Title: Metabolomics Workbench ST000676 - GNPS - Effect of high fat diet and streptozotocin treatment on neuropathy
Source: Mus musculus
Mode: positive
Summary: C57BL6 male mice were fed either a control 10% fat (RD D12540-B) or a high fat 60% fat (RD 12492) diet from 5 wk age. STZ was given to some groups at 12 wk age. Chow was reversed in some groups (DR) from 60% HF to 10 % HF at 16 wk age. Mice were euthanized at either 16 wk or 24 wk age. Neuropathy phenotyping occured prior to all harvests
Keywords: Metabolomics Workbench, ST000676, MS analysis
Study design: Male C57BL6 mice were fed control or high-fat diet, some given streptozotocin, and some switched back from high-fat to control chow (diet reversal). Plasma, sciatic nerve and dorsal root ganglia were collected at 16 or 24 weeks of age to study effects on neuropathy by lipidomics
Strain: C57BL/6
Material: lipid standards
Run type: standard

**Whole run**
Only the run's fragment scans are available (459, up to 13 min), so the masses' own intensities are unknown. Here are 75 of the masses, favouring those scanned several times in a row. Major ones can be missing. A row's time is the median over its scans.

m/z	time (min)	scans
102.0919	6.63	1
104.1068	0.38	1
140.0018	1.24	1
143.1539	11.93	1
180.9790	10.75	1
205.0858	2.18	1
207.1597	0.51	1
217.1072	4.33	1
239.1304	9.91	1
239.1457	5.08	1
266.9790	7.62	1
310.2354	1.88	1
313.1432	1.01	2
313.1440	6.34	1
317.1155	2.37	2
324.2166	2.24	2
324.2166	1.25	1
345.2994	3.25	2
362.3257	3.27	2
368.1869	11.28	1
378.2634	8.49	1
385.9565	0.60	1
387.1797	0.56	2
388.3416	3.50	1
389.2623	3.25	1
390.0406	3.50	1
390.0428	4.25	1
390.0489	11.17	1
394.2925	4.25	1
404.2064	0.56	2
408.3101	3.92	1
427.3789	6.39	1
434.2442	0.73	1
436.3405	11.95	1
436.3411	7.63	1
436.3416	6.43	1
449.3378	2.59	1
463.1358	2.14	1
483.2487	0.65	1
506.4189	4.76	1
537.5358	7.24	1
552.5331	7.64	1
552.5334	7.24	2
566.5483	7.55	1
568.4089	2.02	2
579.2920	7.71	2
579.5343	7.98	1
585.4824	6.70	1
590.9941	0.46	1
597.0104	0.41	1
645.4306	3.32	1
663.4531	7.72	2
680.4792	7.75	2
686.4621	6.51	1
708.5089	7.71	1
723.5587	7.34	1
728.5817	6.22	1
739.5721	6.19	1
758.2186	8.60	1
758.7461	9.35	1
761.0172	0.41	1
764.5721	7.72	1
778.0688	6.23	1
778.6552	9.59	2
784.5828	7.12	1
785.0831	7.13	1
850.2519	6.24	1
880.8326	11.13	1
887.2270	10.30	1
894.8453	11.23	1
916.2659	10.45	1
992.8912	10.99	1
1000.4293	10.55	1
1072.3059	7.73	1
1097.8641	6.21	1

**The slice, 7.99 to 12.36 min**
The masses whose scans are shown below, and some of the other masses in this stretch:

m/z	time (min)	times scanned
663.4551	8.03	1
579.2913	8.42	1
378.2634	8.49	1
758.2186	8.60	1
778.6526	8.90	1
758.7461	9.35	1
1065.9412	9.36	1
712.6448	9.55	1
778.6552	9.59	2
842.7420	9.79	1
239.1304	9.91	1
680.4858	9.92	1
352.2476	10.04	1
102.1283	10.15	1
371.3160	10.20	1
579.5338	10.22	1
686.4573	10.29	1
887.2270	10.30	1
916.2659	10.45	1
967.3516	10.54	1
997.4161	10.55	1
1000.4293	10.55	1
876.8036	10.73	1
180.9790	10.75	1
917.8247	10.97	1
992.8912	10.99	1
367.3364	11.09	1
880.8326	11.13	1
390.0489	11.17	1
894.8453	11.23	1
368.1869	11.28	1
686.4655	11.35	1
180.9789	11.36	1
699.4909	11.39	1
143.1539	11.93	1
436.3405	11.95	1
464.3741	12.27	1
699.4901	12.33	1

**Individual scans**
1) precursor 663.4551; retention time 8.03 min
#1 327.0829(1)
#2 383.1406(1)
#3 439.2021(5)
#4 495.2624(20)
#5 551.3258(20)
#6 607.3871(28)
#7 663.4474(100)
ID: Neutral formula C42H63O4P ([M+H]+); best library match Tris(2,4-di-tert-butylphenyl)phosphate, SMILES CC(C)(C)c1ccc(OP(=O)(Oc2ccc(C(C)(C)C)cc2C(C)(C)C)Oc2ccc(C(C)(C)C)cc2C(C)(C)C)c(C(C)(C)C)c1.
Peak formulas, by exact mass: 663.4474: precursor | 607.3871: C38H56O4P+ loss of C4H8 | 551.3258: C34H48O4P+ | 495.2624: C30H40O4P+ | 439.2021: C26H32O4P+ | 383.1406: C22H24O4P+

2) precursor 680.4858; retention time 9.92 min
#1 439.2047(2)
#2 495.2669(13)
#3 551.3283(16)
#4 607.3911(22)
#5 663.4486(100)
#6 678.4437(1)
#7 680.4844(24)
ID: Likely Tris(2,4-di-tert-butylphenyl)phosphate, CC(C)(C)c1ccc(OP(=O)(Oc2ccc(C(C)(C)C)cc2C(C)(C)C)Oc2ccc(C(C)(C)C)cc2C(C)(C)C)c(C(C)(C)C)c1 or a close isomer (C42H63O4P, [M+NH4]+).
Candidates for C42H63O4P [M+NH4]+, with the chance of each: Tris(2,4-di-tert-butylphenyl)phosphate, CC(C)(C)c1ccc(OP(=O)(Oc2ccc(C(C)(C)C)cc2C(C)(C)C)Oc2ccc(C(C)(C)C)cc2C(C)(C)C)c(C(C)(C)C)c1: 0.36 | other: 0.64
Peak formulas, by exact mass: 680.4844: precursor | 663.4486: C42H64O4P+ loss of NH3 | 607.3911: C38H56O4P+ loss of C4H11N | 551.3283: C34H48O4P+ | 495.2669: C30H40O4P+

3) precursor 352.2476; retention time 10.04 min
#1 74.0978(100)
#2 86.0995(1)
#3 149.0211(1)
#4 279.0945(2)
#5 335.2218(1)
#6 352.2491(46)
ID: The ion is C20H34NO4+. A better scan would help confirm this.

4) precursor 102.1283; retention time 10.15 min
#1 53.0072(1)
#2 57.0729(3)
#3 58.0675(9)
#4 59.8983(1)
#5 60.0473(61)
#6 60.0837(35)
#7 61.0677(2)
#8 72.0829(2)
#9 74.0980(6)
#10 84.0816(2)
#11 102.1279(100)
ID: Tentative composition C6H16N+.

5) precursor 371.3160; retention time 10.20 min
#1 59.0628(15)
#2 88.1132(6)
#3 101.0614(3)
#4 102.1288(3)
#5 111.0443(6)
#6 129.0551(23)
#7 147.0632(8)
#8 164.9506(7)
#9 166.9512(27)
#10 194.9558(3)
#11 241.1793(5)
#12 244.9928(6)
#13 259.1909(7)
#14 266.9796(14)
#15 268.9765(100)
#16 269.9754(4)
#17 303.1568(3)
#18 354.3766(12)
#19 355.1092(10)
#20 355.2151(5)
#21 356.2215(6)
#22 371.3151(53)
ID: Tentative composition C22H43O4+. A better scan would help confirm this. Much of the strong signal is not assigned to this ion.

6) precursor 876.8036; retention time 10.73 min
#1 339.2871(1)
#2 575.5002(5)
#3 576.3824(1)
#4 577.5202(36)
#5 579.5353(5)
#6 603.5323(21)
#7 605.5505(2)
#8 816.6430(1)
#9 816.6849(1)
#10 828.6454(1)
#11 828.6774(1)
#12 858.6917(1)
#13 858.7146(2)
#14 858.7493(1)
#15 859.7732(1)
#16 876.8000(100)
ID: triacylglycerol; TG 52:2; C55H102O6; [M+NH4]+. Only the total of carbons and double bonds is known.
Peak formulas, by exact mass: 876.8000: precursor | 605.5505: C39H73O4+ | 603.5323: C39H71O4+ | 579.5353: C37H71O4+ | 577.5202: C37H69O4+ | 575.5002: C37H67O4+

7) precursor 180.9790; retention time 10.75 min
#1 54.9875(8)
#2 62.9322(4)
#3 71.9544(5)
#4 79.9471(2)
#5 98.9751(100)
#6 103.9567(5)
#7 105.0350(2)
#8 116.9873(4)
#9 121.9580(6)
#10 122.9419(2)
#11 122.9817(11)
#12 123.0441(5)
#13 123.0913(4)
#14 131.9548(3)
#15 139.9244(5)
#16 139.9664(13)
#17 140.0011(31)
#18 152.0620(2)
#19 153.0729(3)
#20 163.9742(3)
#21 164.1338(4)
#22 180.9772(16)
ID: Likely inorganic or metal-containing ion.

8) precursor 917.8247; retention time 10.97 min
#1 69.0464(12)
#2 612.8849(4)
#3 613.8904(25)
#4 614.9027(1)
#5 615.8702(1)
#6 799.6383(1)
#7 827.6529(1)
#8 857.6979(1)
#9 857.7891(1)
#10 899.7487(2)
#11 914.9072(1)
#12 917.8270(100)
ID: Tentative composition C57H109N2O6+. Another ion of the same compound would help confirm this.

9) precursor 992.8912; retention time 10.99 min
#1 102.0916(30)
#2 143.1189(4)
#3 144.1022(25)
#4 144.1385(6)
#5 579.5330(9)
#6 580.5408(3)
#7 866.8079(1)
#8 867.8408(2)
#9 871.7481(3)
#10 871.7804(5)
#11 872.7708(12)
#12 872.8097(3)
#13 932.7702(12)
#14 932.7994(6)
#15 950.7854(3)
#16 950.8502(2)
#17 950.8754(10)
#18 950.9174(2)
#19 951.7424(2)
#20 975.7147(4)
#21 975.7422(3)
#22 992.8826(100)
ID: Neutral losses: C2H2O to 950.8754. Fragments with one fitting formula: 143.1189 C7H15N2O+.

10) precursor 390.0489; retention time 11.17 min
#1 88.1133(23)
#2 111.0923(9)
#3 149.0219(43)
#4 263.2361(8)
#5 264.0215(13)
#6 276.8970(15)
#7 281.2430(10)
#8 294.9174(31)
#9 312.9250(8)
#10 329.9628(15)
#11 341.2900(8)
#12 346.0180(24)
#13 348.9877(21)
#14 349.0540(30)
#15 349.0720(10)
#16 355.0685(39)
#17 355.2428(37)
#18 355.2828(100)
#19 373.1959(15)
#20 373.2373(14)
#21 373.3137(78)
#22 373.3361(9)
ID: Fragments with one fitting formula: 111.0923 C6H11N2+, 88.1133 C5H14N+.

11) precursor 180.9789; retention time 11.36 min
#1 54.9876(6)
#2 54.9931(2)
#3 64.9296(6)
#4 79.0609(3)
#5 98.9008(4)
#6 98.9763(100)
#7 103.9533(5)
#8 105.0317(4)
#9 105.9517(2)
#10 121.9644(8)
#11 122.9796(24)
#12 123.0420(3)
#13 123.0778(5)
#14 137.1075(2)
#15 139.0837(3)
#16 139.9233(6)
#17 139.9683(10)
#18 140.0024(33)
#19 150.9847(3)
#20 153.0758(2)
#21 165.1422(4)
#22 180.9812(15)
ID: Likely inorganic or metal-containing ion.

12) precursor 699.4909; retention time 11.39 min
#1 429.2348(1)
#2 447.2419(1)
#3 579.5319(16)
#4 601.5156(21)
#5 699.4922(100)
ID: C37H73NaO8P+; most likely C37H73O8P as [M+Na]+. No structure assigned.
Peak formulas, by exact mass: 699.4922: precursor | 601.5156: C37H70NaO4+ loss of H3PO4 | 579.5319: C35H72NaO4+

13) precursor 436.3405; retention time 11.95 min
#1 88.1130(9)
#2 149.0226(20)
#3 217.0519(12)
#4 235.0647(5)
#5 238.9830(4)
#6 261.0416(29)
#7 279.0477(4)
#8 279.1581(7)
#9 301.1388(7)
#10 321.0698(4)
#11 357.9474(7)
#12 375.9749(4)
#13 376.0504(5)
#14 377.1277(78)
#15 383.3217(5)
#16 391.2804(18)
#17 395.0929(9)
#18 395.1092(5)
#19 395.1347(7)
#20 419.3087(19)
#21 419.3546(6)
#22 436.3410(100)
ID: The ion is C26H46NO4+. A better scan would help confirm this.

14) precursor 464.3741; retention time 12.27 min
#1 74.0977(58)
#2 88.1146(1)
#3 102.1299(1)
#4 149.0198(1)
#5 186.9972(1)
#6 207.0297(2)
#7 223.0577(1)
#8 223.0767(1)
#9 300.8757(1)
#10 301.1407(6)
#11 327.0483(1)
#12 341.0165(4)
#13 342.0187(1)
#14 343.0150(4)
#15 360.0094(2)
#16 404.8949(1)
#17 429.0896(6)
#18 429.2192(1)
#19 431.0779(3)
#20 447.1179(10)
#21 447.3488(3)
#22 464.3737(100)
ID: Tentative composition C28H50NO4+. A better scan would help confirm this.
Peak formulas, by exact mass: 464.3737: precursor | 447.3488: C28H47O4+ loss of NH3 | 74.0977: C4H12N+

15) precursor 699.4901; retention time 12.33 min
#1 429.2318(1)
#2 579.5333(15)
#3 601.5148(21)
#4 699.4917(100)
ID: C37H73NaO8P+; most likely C37H73O8P as [M+Na]+. No structure assigned. Likely class: Glycerophospholipids.
Peak formulas, by exact mass: 699.4917: precursor | 601.5148: C37H70NaO4+ loss of H3PO4 | 579.5333: C35H72NaO4+

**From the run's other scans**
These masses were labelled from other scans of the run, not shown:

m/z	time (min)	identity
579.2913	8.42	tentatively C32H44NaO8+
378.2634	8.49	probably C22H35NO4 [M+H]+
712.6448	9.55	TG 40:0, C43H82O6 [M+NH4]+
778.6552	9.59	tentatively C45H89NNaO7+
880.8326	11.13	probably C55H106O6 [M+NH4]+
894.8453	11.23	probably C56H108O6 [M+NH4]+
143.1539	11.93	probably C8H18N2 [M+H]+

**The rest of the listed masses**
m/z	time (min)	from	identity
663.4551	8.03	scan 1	putatively Tris(2,4-di-tert-butylphenyl)phosphate, C42H63O4P [M+H]+, usually a lab contaminant
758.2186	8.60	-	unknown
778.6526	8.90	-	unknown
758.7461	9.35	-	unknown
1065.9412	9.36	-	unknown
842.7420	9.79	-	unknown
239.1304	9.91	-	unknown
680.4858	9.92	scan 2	likely Tris(2,4-di-tert-butylphenyl)phosphate or an isomer, C42H63O4P [M+NH4]+, usually a lab contaminant
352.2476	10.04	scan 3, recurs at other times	probably C20H34NO4+ (perhaps background, or a peak's tail)
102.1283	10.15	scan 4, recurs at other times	tentatively C6H16N+ (perhaps background, or a peak's tail)
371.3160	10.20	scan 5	tentatively C22H43O4+ (the spectrum may be mixed)
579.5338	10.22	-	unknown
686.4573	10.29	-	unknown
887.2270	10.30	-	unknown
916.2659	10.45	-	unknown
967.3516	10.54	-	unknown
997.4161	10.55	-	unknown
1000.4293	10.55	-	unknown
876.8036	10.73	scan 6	TG 52:2, C55H102O6 [M+NH4]+
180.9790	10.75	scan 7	probably an inorganic or metal-containing ion
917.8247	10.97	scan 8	tentatively C57H109N2O6+
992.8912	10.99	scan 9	unknown
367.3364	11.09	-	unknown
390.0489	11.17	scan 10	unknown
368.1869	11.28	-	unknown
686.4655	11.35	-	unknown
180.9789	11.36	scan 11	probably an inorganic or metal-containing ion
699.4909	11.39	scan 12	probably C37H73O8P [M+Na]+
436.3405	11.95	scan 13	probably C26H46NO4+
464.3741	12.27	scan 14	tentatively C28H50NO4+
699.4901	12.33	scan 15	probably C37H73O8P [M+Na]+